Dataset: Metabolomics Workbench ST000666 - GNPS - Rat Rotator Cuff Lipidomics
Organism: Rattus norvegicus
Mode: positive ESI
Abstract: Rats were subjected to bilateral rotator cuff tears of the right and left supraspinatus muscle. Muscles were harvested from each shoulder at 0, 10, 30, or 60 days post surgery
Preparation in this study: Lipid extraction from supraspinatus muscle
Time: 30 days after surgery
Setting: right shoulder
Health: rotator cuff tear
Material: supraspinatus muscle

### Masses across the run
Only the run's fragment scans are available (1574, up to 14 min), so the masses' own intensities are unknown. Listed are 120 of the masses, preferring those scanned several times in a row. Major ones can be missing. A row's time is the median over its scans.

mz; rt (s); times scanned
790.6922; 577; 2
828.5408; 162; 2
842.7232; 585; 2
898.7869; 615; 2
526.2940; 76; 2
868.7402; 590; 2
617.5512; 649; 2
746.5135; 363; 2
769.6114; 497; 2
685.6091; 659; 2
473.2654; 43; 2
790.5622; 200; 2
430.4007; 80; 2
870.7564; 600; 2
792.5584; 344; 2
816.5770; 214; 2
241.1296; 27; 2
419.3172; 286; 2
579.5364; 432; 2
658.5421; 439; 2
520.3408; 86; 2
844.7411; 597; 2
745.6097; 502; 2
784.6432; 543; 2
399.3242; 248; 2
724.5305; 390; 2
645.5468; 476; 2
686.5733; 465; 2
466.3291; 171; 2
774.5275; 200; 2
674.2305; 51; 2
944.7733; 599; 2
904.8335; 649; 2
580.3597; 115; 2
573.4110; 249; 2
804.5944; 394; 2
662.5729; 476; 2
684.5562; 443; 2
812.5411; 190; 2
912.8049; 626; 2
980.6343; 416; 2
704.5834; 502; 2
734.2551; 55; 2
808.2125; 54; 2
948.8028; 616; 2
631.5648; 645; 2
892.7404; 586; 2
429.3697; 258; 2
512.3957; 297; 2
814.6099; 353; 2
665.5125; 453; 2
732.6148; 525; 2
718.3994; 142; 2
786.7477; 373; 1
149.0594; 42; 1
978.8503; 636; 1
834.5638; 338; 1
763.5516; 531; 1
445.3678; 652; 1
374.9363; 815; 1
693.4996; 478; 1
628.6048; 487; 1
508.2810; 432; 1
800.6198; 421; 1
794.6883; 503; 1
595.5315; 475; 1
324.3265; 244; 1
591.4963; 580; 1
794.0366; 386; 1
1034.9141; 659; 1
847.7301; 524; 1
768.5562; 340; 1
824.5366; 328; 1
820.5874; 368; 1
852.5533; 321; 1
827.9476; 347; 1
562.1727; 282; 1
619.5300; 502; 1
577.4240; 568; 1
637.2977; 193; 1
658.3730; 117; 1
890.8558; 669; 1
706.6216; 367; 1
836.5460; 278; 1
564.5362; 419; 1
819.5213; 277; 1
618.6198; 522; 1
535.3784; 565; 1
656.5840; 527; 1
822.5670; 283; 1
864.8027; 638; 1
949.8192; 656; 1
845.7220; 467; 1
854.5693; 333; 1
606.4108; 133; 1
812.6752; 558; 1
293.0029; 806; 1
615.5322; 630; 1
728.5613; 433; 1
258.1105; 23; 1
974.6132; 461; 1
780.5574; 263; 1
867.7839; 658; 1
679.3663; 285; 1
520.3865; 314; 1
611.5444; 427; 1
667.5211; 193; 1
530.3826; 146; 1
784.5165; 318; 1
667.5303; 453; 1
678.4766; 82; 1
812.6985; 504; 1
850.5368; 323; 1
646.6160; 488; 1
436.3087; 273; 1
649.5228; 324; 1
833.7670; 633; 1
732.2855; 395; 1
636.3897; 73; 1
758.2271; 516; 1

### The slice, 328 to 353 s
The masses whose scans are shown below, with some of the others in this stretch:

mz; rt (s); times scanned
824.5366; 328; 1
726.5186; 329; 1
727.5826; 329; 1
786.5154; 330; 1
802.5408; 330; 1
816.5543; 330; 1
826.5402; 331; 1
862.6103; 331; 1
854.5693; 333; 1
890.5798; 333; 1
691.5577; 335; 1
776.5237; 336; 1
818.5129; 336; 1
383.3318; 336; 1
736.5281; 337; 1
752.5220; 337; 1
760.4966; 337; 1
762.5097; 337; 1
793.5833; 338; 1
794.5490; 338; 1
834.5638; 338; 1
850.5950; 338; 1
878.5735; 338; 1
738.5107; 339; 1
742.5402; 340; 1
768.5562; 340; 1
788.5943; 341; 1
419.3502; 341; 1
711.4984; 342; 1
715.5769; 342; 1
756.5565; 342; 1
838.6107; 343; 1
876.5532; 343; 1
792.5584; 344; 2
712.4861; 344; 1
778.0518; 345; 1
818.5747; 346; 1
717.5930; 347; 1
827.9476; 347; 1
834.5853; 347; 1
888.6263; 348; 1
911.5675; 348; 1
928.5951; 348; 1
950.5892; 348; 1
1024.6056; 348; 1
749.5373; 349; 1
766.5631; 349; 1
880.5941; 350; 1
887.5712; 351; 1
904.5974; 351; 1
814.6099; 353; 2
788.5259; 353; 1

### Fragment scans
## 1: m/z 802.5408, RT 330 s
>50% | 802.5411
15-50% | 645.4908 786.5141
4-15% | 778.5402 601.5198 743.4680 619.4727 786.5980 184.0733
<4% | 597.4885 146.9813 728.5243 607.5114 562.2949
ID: Probably PC 38:8, C46H76NO8P, as [M+H]+. (p = 0.75).
Peak formulas, by exact mass: 802.5411: C46H77NO8P+ (precursor); 743.4680: C43H68O8P+ loss of C3H9N; 645.4908: C43H65O4+; 601.5198: C39H69O4+

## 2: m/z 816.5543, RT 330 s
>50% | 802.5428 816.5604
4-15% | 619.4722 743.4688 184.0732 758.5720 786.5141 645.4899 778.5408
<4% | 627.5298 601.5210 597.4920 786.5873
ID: Ion formula probably C47H79NO8P+.
Peak formulas, by exact mass: 816.5604: C47H79NO8P+ (precursor); 802.5428: C46H77NO8P+ loss of CH2; 778.5408: C44H77NO8P+ loss of C3H2; 743.4688: C43H68O8P+ loss of C4H11N

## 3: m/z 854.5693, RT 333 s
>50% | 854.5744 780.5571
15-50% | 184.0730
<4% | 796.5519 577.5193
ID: Ion formula probably C50H81NO8P+. This scan alone may not settle the call.

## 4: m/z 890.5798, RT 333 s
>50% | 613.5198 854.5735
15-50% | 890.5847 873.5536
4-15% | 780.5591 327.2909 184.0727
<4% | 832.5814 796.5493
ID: Composition C46H85NO13P+; not identified further. (p = 0.99). Class: Glycerophospholipids.
Peak formulas, by exact mass: 890.5847: C46H85NO13P+ (precursor); 873.5536: C46H82O13P+ loss of NH3; 613.5198: C40H69O4+; 327.2909: C20H39O3+

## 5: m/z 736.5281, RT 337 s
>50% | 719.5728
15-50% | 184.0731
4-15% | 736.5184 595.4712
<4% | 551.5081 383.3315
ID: Ion formula probably C42H75NO7P+. Some main peaks are unassigned, so the spectrum may be mixed.

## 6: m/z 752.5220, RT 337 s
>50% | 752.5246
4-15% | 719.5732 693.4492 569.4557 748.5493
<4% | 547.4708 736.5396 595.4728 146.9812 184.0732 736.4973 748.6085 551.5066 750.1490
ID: Ion formula probably C40H76NNaO8P+. (p = 0.60). Class: Glycerophospholipids.
Peak formulas, by exact mass: 752.5246: C40H76NNaO8P+ (precursor); 693.4492: C37H67NaO8P+ loss of C3H9N; 146.9812: C2H5NaO4P+

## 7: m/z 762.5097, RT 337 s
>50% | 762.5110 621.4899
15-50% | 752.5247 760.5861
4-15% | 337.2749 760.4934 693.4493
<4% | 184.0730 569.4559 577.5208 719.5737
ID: Lipid: PE 38:7 (C43H72NO8P, [M+H]+). Sum composition; the individual chains are not resolved.
Peak formulas, by exact mass: 762.5110: C43H73NO8P+ (precursor); 693.4493: C39H66O8P+ loss of C4H7N; 621.4899: C41H65O4+; 337.2749: C21H37O3+

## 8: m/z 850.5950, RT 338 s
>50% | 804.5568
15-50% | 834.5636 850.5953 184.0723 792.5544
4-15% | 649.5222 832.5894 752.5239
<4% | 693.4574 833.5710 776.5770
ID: Probably PC 40:6;O, C48H84NO9P, as [M+H]+. (p = 0.73).
Peak formulas, by exact mass: 850.5953: C48H85NO9P+ (precursor); 834.5636: C47H81NO9P+ loss of CH4; 832.5894: C48H83NO8P+ loss of H2O; 804.5568: C46H79NO8P+ loss of C2H6O; 792.5544: C45H79NO8P+ loss of C3H6O; 752.5239: C42H75NO8P+ loss of C6H10O; 649.5222: C43H69O4+

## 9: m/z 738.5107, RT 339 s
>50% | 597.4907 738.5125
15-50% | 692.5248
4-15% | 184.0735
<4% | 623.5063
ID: Ion formula probably C41H73NO8P+. (p = 0.85). Class: Glycerophospholipids.
Peak formulas, by exact mass: 738.5125: C41H73NO8P+ (precursor); 597.4907: C39H65O4+

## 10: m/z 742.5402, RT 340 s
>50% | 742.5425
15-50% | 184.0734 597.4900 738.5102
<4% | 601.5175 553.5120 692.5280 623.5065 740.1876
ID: Ion formula probably C41H77NO8P+. This scan alone may not settle the call. (p = 0.79).
Peak formulas, by exact mass: 742.5425: C41H77NO8P+ (precursor); 601.5175: C39H69O4+; 597.4900: C39H65O4+

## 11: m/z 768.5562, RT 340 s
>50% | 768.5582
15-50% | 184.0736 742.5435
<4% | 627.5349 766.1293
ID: Ion formula probably C43H79NO8P+. (p = 0.89). Class: Glycerophospholipids.
Peak formulas, by exact mass: 768.5582: C43H79NO8P+ (precursor); 742.5435: C41H77NO8P+ loss of C2H2; 627.5349: C41H71O4+

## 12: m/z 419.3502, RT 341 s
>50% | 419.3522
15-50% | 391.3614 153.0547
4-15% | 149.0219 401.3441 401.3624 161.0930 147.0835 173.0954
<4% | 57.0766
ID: Ion formula probably C27H47O3+. This scan alone may not settle the call.

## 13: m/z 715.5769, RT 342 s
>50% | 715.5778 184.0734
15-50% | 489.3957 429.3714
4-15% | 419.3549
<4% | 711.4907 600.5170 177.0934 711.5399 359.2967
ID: [M+H]+ of SM 35:2;O2, C40H79N2O6P (rule-based lipid annotation).
Peak formulas, by exact mass: 715.5778: C40H80N2O6P+ (precursor); 419.3549: C27H47O3+

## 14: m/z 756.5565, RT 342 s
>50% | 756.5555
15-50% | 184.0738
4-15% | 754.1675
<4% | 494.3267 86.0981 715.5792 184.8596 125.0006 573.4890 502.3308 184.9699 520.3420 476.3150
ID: phosphatidylcholine; PC 34:3; C42H78NO8P; [M+H]+.
Peak formulas, by exact mass: 756.5555: C42H79NO8P+ (precursor); 494.3267: C24H49NO7P+

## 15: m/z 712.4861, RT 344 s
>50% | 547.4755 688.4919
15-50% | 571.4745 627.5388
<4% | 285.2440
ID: Formula candidates: C37H72NNaO8P+ 0.08.

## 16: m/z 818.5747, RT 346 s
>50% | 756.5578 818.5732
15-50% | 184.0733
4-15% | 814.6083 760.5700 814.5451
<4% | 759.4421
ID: Ion formula probably C47H81NO8P+. This scan alone may not settle the call.

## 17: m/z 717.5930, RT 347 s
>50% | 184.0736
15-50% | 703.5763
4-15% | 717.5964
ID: [M+H]+ of SM 35:1;O2, C40H81N2O6P (rule-based lipid annotation).
Peak formulas, by exact mass: 717.5964: C40H82N2O6P+ (precursor); 703.5763: C39H80N2O6P+ loss of CH2

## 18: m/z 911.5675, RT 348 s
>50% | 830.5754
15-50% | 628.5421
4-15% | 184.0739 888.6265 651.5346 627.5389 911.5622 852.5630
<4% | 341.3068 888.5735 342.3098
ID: Ion formula probably C49H84O13P+. This scan alone may not settle the call.

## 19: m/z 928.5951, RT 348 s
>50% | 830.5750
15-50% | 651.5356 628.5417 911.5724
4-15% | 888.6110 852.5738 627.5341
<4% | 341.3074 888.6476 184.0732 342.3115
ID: Composition C49H87NO13P+; not identified further.

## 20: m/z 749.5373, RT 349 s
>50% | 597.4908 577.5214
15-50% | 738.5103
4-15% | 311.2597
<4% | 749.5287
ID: Ion formula probably C40H78O10P+. (p = 0.64). Class: Glycerophospholipids.
Peak formulas, by exact mass: 749.5287: C40H78O10P+ (precursor); 597.4908: C39H65O4+; 577.5214: C37H69O4+; 311.2597: C19H35O3+

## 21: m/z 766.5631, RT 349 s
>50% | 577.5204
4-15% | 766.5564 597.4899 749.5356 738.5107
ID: [M+NH4]+ of PG 34:1, C40H77O10P (rule-based lipid annotation).
Peak formulas, by exact mass: 766.5564: C40H81NO10P+ (precursor); 749.5356: C40H78O10P+ loss of NH3; 577.5204: C37H69O4+

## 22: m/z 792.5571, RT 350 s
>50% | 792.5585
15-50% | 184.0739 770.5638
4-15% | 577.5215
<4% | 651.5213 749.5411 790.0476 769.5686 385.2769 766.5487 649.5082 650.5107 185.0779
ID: Ion formula probably C45H79NO8P+. (p = 0.80). Class: Glycerophospholipids.
Peak formulas, by exact mass: 792.5585: C45H79NO8P+ (precursor); 577.5215: C37H69O4+

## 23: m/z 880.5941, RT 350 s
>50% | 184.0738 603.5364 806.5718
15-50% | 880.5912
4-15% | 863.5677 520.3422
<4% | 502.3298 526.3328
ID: Level 3: PI 36:2 | C45H83O13P | [M+NH4]+.
Peak formulas, by exact mass: 880.5912: C45H87NO13P+ (precursor); 863.5677: C45H84O13P+ loss of NH3; 603.5364: C39H71O4+; 520.3422: C26H51NO7P+

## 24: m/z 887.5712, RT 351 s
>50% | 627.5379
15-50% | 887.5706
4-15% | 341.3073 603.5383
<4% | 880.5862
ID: Likely formula C47H83O13P ([M+H]+, ion C47H84O13P+). (p = 0.90). Class: Glycerophospholipids.
Peak formulas, by exact mass: 887.5706: C47H84O13P+ (precursor); 627.5379: C41H71O4+; 603.5383: C39H71O4+; 341.3073: C21H41O3+

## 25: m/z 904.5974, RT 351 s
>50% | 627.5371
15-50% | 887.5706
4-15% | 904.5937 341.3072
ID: Appears at about the same time as scan 24, and the two masses fit one molecule, C47H83O13P, as [M+H]+ there and [M+NH4]+ here. That would make the ion C47H87NO13P+.
Peak formulas, by exact mass: 904.5937: C47H87NO13P+ (precursor); 887.5706: C47H84O13P+ loss of NH3; 627.5371: C41H71O4+; 341.3072: C21H41O3+

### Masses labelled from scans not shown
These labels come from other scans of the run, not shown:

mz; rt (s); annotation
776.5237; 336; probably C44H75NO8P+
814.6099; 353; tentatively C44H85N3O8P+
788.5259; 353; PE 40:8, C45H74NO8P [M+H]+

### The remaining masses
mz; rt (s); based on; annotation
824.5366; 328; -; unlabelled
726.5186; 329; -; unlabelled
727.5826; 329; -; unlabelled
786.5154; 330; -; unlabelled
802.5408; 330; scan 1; likely PC 38:8, C46H76NO8P [M+H]+
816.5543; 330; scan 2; tentatively C47H79NO8P+
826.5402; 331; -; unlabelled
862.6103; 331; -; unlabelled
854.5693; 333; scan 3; tentatively C50H81NO8P+
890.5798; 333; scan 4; C46H85NO13P+
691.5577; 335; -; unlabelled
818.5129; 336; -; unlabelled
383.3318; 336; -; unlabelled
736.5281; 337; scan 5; tentatively C42H75NO7P+ (the spectrum may be mixed)
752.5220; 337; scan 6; tentatively C40H76NNaO8P+
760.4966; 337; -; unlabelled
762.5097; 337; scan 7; PE 38:7, C43H72NO8P [M+H]+
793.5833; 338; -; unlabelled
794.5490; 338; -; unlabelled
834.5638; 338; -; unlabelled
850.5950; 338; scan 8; likely PC 40:6;O, C48H84NO9P [M+H]+
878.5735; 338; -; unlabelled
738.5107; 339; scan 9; tentatively C41H73NO8P+
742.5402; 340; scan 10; tentatively C41H77NO8P+
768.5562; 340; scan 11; tentatively C43H79NO8P+
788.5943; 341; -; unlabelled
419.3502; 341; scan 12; tentatively C27H47O3+
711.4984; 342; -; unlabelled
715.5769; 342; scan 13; SM 35:2;O2, C40H79N2O6P [M+H]+
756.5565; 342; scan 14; PC 34:3, C42H78NO8P [M+H]+
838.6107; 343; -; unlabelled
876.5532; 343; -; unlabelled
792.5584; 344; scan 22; tentatively C45H79NO8P+
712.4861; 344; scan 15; unlabelled
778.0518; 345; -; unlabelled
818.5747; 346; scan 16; tentatively C47H81NO8P+
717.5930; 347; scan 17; SM 35:1;O2, C40H81N2O6P [M+H]+
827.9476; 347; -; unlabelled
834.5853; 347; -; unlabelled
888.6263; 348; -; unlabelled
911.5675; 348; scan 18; tentatively C49H84O13P+
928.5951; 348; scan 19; probably C49H87NO13P+
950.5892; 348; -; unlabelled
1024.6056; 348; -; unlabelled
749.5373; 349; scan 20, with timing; probably [M+H]+ of the molecule that gives 766.5631 (PG 34:1 or its isomer BMP)
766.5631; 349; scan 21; PG 34:1 or its isomer BMP, C40H77O10P [M+NH4]+
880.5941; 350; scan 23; PI 36:2, C45H83O13P [M+NH4]+
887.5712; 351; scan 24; probably C47H83O13P [M+H]+
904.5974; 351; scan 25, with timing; probably [M+NH4]+ of the molecule that gives 887.5712 (C47H83O13P)

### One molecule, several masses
- At 349 s, 2 masses probably come from one molecule, PG 34:1 or its isomer BMP (C40H77O10P): 766.5631 [M+NH4]+ and 749.5373 [M+H]+.
- At 351 s, 2 masses probably come from one molecule, C47H83O13P: 887.5712 [M+H]+ and 904.5974 [M+NH4]+.